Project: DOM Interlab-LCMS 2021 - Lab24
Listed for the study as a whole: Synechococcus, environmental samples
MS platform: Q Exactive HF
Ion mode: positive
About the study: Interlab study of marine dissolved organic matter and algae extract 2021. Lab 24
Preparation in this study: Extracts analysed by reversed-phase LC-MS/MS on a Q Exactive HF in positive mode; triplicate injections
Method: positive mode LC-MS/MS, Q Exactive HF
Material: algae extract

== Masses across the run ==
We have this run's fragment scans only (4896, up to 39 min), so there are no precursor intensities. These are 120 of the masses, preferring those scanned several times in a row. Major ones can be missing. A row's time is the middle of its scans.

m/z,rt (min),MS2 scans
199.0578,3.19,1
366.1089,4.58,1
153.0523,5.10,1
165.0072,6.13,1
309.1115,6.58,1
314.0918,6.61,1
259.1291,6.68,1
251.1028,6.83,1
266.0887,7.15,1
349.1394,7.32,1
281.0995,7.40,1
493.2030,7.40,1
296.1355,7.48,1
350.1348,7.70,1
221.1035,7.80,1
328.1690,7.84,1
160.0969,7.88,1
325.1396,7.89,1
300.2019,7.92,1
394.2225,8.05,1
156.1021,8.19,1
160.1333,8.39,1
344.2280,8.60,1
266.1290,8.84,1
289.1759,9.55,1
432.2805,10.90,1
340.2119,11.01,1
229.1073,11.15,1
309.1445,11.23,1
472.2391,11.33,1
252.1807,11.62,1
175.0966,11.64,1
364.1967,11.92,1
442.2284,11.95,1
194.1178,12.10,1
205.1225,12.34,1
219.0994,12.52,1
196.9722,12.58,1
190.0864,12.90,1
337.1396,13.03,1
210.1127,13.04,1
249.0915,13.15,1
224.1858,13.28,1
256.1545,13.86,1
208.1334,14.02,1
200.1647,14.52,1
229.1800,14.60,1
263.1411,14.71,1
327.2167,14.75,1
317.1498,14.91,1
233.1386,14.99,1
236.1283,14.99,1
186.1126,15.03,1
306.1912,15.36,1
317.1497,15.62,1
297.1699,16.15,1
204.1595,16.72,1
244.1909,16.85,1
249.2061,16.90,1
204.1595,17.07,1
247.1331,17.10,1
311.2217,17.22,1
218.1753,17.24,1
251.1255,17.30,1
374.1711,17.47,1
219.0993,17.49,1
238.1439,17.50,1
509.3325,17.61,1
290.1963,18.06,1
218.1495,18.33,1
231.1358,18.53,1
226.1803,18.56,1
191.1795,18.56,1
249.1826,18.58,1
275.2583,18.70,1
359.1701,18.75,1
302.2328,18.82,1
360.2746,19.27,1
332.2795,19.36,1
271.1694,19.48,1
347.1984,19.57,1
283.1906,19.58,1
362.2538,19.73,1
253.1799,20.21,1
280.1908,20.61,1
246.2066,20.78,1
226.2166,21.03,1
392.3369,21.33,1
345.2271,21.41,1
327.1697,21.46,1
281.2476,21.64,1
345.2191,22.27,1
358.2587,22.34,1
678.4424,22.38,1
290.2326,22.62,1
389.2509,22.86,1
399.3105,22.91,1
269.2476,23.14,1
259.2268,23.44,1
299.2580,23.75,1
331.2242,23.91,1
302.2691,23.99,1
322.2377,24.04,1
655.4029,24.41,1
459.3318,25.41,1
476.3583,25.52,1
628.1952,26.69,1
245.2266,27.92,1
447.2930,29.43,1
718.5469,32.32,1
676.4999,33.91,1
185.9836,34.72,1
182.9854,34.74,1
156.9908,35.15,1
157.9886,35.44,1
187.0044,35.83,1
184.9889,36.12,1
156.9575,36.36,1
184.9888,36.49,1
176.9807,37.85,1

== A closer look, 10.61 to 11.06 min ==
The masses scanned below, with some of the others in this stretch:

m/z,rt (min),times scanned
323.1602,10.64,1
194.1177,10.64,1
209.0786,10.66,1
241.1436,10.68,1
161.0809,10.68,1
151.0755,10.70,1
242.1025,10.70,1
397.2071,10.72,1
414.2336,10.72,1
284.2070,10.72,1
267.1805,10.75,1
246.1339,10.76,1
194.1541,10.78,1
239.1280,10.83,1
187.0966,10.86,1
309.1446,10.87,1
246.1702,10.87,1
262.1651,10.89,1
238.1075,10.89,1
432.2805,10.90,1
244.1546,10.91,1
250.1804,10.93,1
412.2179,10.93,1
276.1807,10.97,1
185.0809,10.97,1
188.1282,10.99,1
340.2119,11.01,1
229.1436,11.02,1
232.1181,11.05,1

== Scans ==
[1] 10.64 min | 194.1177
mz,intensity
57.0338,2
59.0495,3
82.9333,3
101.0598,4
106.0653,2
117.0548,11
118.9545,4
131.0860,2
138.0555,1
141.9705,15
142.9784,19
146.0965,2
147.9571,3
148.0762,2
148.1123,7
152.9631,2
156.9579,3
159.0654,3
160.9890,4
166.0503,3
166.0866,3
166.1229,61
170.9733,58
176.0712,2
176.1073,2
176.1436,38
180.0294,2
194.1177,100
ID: Ion C11H16NO2+, likely [M+H]+ of C11H15NO2; structure open.

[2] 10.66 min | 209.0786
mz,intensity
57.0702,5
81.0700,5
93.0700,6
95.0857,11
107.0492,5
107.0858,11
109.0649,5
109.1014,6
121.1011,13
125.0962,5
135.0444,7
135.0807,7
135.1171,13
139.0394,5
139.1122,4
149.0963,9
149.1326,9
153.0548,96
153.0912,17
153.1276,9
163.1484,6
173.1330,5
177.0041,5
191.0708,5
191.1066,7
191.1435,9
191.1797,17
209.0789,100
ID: Ion C9H14NaO4+, likely [M+Na]+ of C9H14O4; structure open. Another ion of the same compound would help confirm this. (p = 0.87).
Fragment ions: 209.0789 precursor | 153.0548 C8H9O3+ | 139.0394 C7H7O3+ | 135.0807 C9H11O+ | 135.0444 C8H7O2+ | 125.0962 C8H13O+ (loss of CHNaO3) | 109.0649 C7H9O+ | 107.0858 C8H11+ | 107.0492 C7H7O+ | 95.0857 C7H11+ | 93.0700 C7H9+ | 81.0700 C6H9+ | 57.0702 C4H9+

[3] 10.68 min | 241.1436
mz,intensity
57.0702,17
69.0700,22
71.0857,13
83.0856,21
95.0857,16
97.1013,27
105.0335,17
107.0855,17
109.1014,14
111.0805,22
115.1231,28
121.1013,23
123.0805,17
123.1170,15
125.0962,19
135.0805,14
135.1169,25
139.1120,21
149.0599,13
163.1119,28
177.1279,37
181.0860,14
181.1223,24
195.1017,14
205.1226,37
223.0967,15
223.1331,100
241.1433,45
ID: Ion C13H21O4+, likely [M+H]+ of C13H20O4; structure open. (p = 0.84).
Fragment ions: 241.1433 precursor | 223.1331 C13H19O3+ (loss of H2O) | 205.1226 C13H17O2+ (loss of 2 H2O) | 195.1017 C11H15O3+ (loss of C2H6O) | 181.1223 C11H17O2+ (loss of C2H4O2) | 181.0860 C10H13O3+ (loss of C3H8O) | 177.1279 C12H17O+ (loss of CH2O2 + H2O) | 163.1119 C11H15O+ (loss of C2H6O3) | 139.1120 C9H15O+ | 135.1169 C10H15+ | 135.0805 C9H11O+ | 125.0962 C8H13O+ | 123.1170 C9H15+ | 123.0805 C8H11O+ | 111.0805 C7H11O+ | 109.1014 C8H13+ | 107.0855 C8H11+ | 105.0335 C7H5O+ | 97.1013 C7H13+ | 95.0857 C7H11+ | 83.0856 C6H11+ | 71.0857 C5H11+ | 69.0700 C5H9+ | 57.0702 C4H9+

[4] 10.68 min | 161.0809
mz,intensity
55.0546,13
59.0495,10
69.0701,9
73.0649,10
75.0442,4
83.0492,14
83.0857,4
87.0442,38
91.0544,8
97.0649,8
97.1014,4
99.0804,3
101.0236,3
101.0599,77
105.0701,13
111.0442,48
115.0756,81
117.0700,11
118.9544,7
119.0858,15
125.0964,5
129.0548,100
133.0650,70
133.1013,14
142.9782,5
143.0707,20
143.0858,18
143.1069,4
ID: Ion C7H13O4+, likely [M+H]+ of C7H12O4; structure open. (p = 0.91).
Fragment ions: 143.0707 C7H11O3+ (loss of H2O) | 129.0548 C6H9O3+ (loss of CH4O) | 115.0756 C6H11O2+ (loss of CH2O2) | 111.0442 C6H7O2+ | 101.0599 C5H9O2+ (loss of C2H4O2) | 97.0649 C6H9O+ (loss of CH2O2 + H2O) | 87.0442 C4H7O2+ (loss of C3H6O2) | 83.0492 C5H7O+ (loss of C2H6O3) | 73.0649 C4H9O+ (loss of C3H4O3) | 69.0701 C5H9+ (loss of C2H4O4) | 59.0495 C3H7O+ | 55.0546 C4H7+
Ranked candidates for C7H12O4 [M+H]+: Methyl hexanedioate, COC(=O)CCCCC(=O)O: 0.25 | pimelic acid, O=C(O)CCCCCC(=O)O: 0.07 | something else: 0.68

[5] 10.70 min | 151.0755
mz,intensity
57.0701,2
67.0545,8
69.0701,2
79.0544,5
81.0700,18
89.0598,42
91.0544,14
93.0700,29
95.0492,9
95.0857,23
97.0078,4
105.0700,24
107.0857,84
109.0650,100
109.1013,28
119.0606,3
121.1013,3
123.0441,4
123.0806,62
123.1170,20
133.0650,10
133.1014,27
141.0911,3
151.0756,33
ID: Comes out with scan 2, and together they fit one molecule, C9H14O4, as [M+Na]+ there and [M+H-2H2O]+ here. The ion is then C9H11O2+.
Fragment ions: 151.0756 precursor | 133.0650 C9H9O+ (loss of H2O) | 123.0806 C8H11O+ (loss of CO) | 109.0650 C7H9O+ (loss of C2H2O) | 107.0857 C8H11+ (loss of CO2) | 105.0700 C8H9+ (loss of CH2O2) | 95.0857 C7H11+ (loss of C2O2) | 95.0492 C6H7O+ (loss of C3H4O) | 93.0700 C7H9+ (loss of C2H2O2) | 91.0544 C7H7+ (loss of C2H4O2) | 81.0700 C6H9+ (loss of C3H2O2) | 79.0544 C6H7+ (loss of C3H4O2) | 67.0545 C5H7+ (loss of C4H4O2)

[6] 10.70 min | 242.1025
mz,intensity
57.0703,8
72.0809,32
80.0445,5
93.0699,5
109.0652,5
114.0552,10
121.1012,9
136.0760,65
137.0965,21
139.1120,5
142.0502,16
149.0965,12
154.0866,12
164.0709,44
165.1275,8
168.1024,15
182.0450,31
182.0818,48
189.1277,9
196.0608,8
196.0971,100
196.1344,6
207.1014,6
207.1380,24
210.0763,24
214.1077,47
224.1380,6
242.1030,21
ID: Ion C11H16NO5+, likely [M+H]+ of C11H15NO5; structure open. (p = 0.84).
Fragment ions: 242.1030 precursor | 214.1077 C10H16NO4+ (loss of CO) | 210.0763 C10H12NO4+ (loss of CH4O) | 196.0971 C10H14NO3+ (loss of CH2O2) | 196.0608 C9H10NO4+ (loss of C2H6O) | 182.0818 C9H12NO3+ (loss of C2H4O2) | 182.0450 C8H8NO4+ (loss of C3H8O) | 168.1024 C9H14NO2+ (loss of C2H2O3) | 164.0709 C9H10NO2+ (loss of C2H6O3) | 154.0866 C8H12NO2+ (loss of C3H4O3) | 149.0965 C10H13O+ (loss of CH3NO4) | 142.0502 C6H8NO3+ | 139.1120 C9H15O+ | 137.0965 C9H13O+ | 136.0760 C8H10NO+ | 114.0552 C5H8NO2+ | 109.0652 C7H9O+ | 93.0699 C7H9+ | 72.0809 C4H10N+ | 57.0703 C4H9+

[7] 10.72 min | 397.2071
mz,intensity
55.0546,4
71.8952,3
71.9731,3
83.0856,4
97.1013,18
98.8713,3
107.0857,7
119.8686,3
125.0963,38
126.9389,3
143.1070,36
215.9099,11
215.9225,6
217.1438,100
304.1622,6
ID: Ion C17H33O10+, likely [M+H]+ of C17H32O10; structure open. (p = 0.97). Class: Fatty Acyls.
Fragment ions: 217.1438 C11H21O4+ | 143.1070 C8H15O2+ | 125.0963 C8H13O+ | 107.0857 C8H11+ | 97.1013 C7H13+

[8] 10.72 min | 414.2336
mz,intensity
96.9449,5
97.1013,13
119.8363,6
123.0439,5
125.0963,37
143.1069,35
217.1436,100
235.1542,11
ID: Comes out with scan 7, and the two masses fit one molecule, C17H32O10, as [M+H]+ there and [M+NH4]+ here. So this ion is probably C17H36NO10+.
Fragment ions: 235.1542 C11H23O5+ | 217.1436 C11H21O4+ | 143.1069 C8H15O2+ | 125.0963 C8H13O+ | 123.0439 C7H7O2+ | 97.1013 C7H13+

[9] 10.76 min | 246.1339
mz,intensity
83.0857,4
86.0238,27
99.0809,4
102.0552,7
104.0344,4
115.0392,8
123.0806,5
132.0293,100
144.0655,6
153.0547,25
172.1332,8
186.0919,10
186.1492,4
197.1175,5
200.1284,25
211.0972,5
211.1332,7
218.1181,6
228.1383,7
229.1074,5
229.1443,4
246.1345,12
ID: Ion C11H20NO5+, likely [M+H]+ of C11H19NO5; structure open. (p = 0.94). Class: Carboxylic acids and derivatives.
Fragment ions: 246.1345 precursor | 229.1074 C11H17O5+ (loss of NH3) | 211.0972 C11H15O4+ (loss of H2O + NH3) | 200.1284 C10H18NO3+ (loss of CH2O2) | 172.1332 C9H18NO2+ (loss of C2H2O3) | 153.0547 C8H9O3+ | 144.0655 C6H10NO3+ | 132.0293 C4H6NO4+ | 123.0806 C8H11O+ | 115.0392 C5H7O3+ | 104.0344 C3H6NO3+ | 102.0552 C4H8NO2+ | 99.0809 C6H11O+ | 86.0238 C3H4NO2+

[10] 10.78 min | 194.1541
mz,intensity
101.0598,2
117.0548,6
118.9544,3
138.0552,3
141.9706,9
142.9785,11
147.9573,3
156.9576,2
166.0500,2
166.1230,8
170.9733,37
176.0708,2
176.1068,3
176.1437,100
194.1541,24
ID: Ion C12H20NO+, likely [M+H]+ of C12H19NO; structure open. (p = 0.99).
Fragment ions: 194.1541 precursor | 176.1437 C12H18N+ (loss of H2O) | 166.1230 C10H16NO+ (loss of C2H4)

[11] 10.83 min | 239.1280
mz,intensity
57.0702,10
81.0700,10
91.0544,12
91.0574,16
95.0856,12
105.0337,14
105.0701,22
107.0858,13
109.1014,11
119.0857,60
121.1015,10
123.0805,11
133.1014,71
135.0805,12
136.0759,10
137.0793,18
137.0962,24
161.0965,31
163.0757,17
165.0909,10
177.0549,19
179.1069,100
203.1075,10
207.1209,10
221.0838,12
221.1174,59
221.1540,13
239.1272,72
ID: The ion is C13H19O4+. (p = 0.99).
Fragment ions: 239.1272 precursor | 221.1174 C13H17O3+ (loss of H2O) | 203.1075 C13H15O2+ (loss of 2 H2O) | 179.1069 C11H15O2+ (loss of C2H4O2) | 177.0549 C10H9O3+ | 165.0909 C10H13O2+ (loss of C3H6O2) | 163.0757 C10H11O2+ (loss of C3H8O2) | 161.0965 C11H13O+ (loss of C2H6O3) | 137.0962 C9H13O+ | 135.0805 C9H11O+ | 133.1014 C10H13+ | 123.0805 C8H11O+ | 119.0857 C9H11+ | 109.1014 C8H13+ | 107.0858 C8H11+ | 105.0701 C8H9+ | 105.0337 C7H5O+ | 95.0856 C7H11+ | 91.0544 C7H7+ | 81.0700 C6H9+ | 57.0702 C4H9+

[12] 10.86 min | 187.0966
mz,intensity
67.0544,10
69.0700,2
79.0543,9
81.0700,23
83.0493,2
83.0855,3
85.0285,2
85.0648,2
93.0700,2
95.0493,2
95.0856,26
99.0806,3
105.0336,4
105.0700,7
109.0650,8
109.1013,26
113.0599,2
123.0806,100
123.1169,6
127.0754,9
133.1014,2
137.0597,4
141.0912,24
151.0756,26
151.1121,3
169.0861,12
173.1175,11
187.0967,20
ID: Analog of Hydroxyphenyllactic acid (O=C(O)C(O)Cc1ccc(O)cc1); mass difference +4.0313, +H4. (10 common, 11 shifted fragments) So [M+H]+ of C9H14O4. The formula is firmer than the structure.
Fragment ions: 187.0967 precursor | 169.0861 C9H13O3+ (loss of H2O) | 151.0756 C9H11O2+ (loss of 2 H2O) | 141.0912 C8H13O2+ (loss of CH2O2) | 137.0597 C8H9O2+ | 127.0754 C7H11O2+ (loss of C2H4O2) | 123.0806 C8H11O+ (loss of CH2O2 + H2O) | 113.0599 C6H9O2+ (loss of C3H6O2) | 109.1013 C8H13+ (loss of CH2O4) | 109.0650 C7H9O+ (loss of C2H6O3) | 105.0336 C7H5O+ | 99.0806 C6H11O+ (loss of C3H4O3) | 95.0856 C7H11+ (loss of C2H4O4) | 95.0493 C6H7O+ (loss of C3H8O3) | 93.0700 C7H9+ (loss of C2H6O4) | 85.0285 C4H5O2+ | 83.0855 C6H11+ | 81.0700 C6H9+ | 79.0543 C6H7+ | 67.0544 C5H7+

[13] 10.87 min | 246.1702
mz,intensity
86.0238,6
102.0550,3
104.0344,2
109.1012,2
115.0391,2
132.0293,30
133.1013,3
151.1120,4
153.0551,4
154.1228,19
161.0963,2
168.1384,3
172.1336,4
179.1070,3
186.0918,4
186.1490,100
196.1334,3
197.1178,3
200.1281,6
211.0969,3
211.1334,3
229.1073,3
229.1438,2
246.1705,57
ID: The ion is C12H24NO4+. (p = 1.00). Class: Carboxylic acids and derivatives.
Fragment ions: 246.1705 precursor | 200.1281 C10H18NO3+ (loss of C2H6O) | 186.1490 C10H20NO2+ (loss of C2H4O2) | 154.1228 C9H16NO+ (loss of C3H8O3) | 151.1120 C10H15O+ | 132.0293 C4H6NO4+ | 86.0238 C3H4NO2+

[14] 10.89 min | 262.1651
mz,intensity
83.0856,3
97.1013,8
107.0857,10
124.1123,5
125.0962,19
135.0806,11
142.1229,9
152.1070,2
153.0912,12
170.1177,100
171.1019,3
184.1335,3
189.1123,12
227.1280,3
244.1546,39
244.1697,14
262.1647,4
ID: The ion is C12H24NO5+. (p = 1.00). Class: Fatty Acyls.
Fragment ions: 262.1647 precursor | 244.1546 C12H22NO4+ (loss of H2O) | 189.1123 C9H17O4+ (loss of C3H7NO) | 170.1177 C9H16NO2+ (loss of C3H8O3) | 153.0912 C9H13O2+ | 142.1229 C8H16NO+ | 135.0806 C9H11O+ | 125.0962 C8H13O+ | 124.1123 C8H14N+ | 107.0857 C8H11+ | 97.1013 C7H13+

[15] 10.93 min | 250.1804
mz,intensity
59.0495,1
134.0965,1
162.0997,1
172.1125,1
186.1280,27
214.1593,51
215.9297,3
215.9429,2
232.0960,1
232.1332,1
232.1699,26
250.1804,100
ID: Ion C15H24NO2+, likely [M+H]+ of C15H23NO2; structure open. (p = 0.94).
Fragment ions: 250.1804 precursor | 232.1699 C15H22NO+ (loss of H2O) | 214.1593 C15H20N+ (loss of 2 H2O) | 186.1280 C13H16N+

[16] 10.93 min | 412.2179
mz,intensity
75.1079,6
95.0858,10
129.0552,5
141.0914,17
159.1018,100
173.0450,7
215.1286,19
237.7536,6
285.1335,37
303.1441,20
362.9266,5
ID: Ion C17H34NO10+, likely [M+NH4]+ of C17H30O10; structure open. (p = 0.97).
Fragment ions: 303.1441 C14H23O7+ | 285.1335 C14H21O6+ | 215.1286 C11H19O4+ | 173.0450 C7H9O5+ | 159.1018 C8H15O3+ | 141.0914 C8H13O2+ | 129.0552 C6H9O3+ | 95.0858 C7H11+

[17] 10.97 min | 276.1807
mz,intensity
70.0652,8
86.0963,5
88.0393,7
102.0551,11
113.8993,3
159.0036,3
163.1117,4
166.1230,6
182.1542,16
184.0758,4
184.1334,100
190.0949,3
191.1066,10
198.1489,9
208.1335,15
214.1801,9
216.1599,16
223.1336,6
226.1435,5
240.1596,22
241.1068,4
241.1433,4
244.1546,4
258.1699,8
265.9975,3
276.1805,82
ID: Ion C13H26NO5+, likely [M+H]+ of C13H25NO5; structure open. (p = 0.89).
Fragment ions: 276.1805 precursor | 258.1699 C13H24NO4+ (loss of H2O) | 244.1546 C12H22NO4+ (loss of CH4O) | 240.1596 C13H22NO3+ (loss of 2 H2O) | 226.1435 C12H20NO3+ | 223.1336 C13H19O3+ (loss of 2 H2O + NH3) | 216.1599 C11H22NO3+ (loss of C2H4O2) | 214.1801 C12H24NO2+ (loss of CH2O3) | 208.1335 C12H18NO2+ | 198.1489 C11H20NO2+ (loss of C2H6O3) | 191.1066 C12H15O2+ | 184.1334 C10H18NO2+ (loss of C3H8O3) | 182.1542 C11H20NO+ (loss of C2H6O4) | 166.1230 C10H16NO+ | 102.0551 C4H8NO2+ | 88.0393 C3H6NO2+ | 86.0963 C5H12N+ | 70.0652 C4H8N+

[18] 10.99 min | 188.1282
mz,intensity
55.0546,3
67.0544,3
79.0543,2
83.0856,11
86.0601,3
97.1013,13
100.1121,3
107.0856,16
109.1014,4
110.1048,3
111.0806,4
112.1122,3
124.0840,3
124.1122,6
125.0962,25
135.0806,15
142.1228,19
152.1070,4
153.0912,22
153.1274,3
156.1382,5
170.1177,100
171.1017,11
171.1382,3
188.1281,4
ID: Ion C9H18NO3+, likely [M+H]+ of C9H17NO3; structure open. (p = 0.97). Class: Fatty Acyls.
Fragment ions: 188.1281 precursor | 171.1017 C9H15O3+ (loss of NH3) | 170.1177 C9H16NO2+ (loss of H2O) | 153.0912 C9H13O2+ (loss of H2O + NH3) | 142.1228 C8H16NO+ (loss of CH2O2) | 135.0806 C9H11O+ (loss of 2 H2O + NH3) | 125.0962 C8H13O+ (loss of CH5NO2) | 124.1122 C8H14N+ (loss of CH2O2 + H2O) | 111.0806 C7H11O+ (loss of C2H7NO2) | 107.0856 C8H11+ | 97.1013 C7H13+ (loss of C2H5NO3) | 83.0856 C6H11+
Ranked candidates for C9H17NO3 [M+H]+: 9-amino-9-oxononanoic acid, NC(=O)CCCCCCCC(=O)O: 0.32 | 8-amino-7-oxononanoic acid, CC(N)C(=O)CCCCCC(=O)O: 0.07 | 8-amino-2-methyl-8-oxooctanoic acid, CC(CCCCCC(N)=O)C(=O)O: 0.05 | something else: 0.56

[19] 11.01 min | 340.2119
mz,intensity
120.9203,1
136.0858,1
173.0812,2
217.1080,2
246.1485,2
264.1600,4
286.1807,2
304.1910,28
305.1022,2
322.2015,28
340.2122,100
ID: Ion C18H30NO5+, likely [M+H]+ of C18H29NO5; structure open. (p = 0.95).
Fragment ions: 340.2122 precursor | 322.2015 C18H28NO4+ (loss of H2O) | 304.1910 C18H26NO3+ (loss of 2 H2O) | 286.1807 C18H24NO2+ (loss of 3 H2O) | 264.1600 C15H22NO3+ (loss of C3H8O2) | 246.1485 C15H20NO2+ | 217.1080 C10H17O5+ | 173.0812 C8H13O4+

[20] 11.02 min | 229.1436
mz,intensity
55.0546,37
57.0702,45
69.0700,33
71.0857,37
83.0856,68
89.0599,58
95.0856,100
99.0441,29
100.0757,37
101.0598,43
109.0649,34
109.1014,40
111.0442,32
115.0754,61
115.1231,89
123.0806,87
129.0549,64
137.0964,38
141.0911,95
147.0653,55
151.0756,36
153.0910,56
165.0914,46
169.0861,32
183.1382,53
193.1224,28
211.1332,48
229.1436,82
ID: The ion is C12H21O4+. (p = 0.99).
Fragment ions: 229.1436 precursor | 211.1332 C12H19O3+ (loss of H2O) | 193.1224 C12H17O2+ (loss of 2 H2O) | 183.1382 C11H19O2+ (loss of CH2O2) | 169.0861 C9H13O3+ (loss of C3H8O) | 165.0914 C10H13O2+ | 153.0910 C9H13O2+ (loss of C3H8O2) | 151.0756 C9H11O2+ | 147.0653 C6H11O4+ (loss of C6H10) | 141.0911 C8H13O2+ (loss of C4H8O2) | 137.0964 C9H13O+ (loss of C3H8O3) | 129.0549 C6H9O3+ | 123.0806 C8H11O+ | 115.0754 C6H11O2+ | 111.0442 C6H7O2+ | 109.1014 C8H13+ | 109.0649 C7H9O+ | 101.0598 C5H9O2+ | 99.0441 C5H7O2+ | 95.0856 C7H11+ | 89.0599 C4H9O2+ | 83.0856 C6H11+ | 71.0857 C5H11+ | 69.0700 C5H9+ | 57.0702 C4H9+ | 55.0546 C4H7+

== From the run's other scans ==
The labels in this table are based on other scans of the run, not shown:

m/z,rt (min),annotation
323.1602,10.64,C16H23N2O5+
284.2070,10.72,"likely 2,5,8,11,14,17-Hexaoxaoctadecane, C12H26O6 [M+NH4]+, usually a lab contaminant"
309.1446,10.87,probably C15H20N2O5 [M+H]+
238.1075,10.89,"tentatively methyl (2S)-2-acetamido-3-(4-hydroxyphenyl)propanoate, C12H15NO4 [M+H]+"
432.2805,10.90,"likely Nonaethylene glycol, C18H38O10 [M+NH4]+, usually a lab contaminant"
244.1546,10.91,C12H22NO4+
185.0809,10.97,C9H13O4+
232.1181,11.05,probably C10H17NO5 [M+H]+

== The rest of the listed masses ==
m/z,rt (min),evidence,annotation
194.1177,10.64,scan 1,probably C11H15NO2 [M+H]+
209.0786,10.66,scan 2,probably C9H14O4 [M+Na]+
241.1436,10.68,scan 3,probably C13H20O4 [M+H]+
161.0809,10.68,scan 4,probably C7H12O4 [M+H]+
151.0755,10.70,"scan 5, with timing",probably [M+H-2H2O]+ of the molecule that gives 209.0786 (C9H14O4)
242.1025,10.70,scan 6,probably C11H15NO5 [M+H]+
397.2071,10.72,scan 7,probably C17H32O10 [M+H]+
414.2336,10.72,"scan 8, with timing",probably [M+NH4]+ of the molecule that gives 397.2071 (C17H32O10)
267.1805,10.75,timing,"probably [M+H]+ of the molecule that gives 284.2070 (likely 2,5,8,11,14,17-Hexaoxaoctadecane), usually a lab contaminant"
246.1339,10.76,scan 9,probably C11H19NO5 [M+H]+
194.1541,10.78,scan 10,probably C12H19NO [M+H]+
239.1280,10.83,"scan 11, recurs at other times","C13H19O4+ (perhaps background, or a peak's tail)"
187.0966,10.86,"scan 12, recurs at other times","probably C9H14O4 [M+H]+ (perhaps background, or a peak's tail)"
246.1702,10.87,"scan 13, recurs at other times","C12H24NO4+ (perhaps background, or a peak's tail)"
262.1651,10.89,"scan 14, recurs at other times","C12H24NO5+ (perhaps background, or a peak's tail)"
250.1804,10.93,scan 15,probably C15H23NO2 [M+H]+
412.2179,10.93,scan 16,probably C17H30O10 [M+NH4]+
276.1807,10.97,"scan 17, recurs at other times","probably C13H25NO5 [M+H]+ (perhaps background, or a peak's tail)"
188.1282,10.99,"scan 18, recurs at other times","probably C9H17NO3 [M+H]+ (perhaps background, or a peak's tail)"
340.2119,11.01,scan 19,probably C18H29NO5 [M+H]+
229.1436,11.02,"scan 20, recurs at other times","C12H21O4+ (perhaps background, or a peak's tail)"

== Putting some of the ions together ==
- At 10.66 min, 2 masses probably come from one molecule, C9H14O4: 209.0786 [M+Na]+ and 151.0755 [M+H-2H2O]+.
- At 10.72 min, 2 masses probably come from one molecule, C17H32O10: 397.2071 [M+H]+ and 414.2336 [M+NH4]+.
- At 10.72 min, 2 masses probably come from one molecule, likely 2,5,8,11,14,17-Hexaoxaoctadecane (C12H26O6), usually a lab contaminant: 284.2070 [M+NH4]+ and 267.1805 [M+H]+.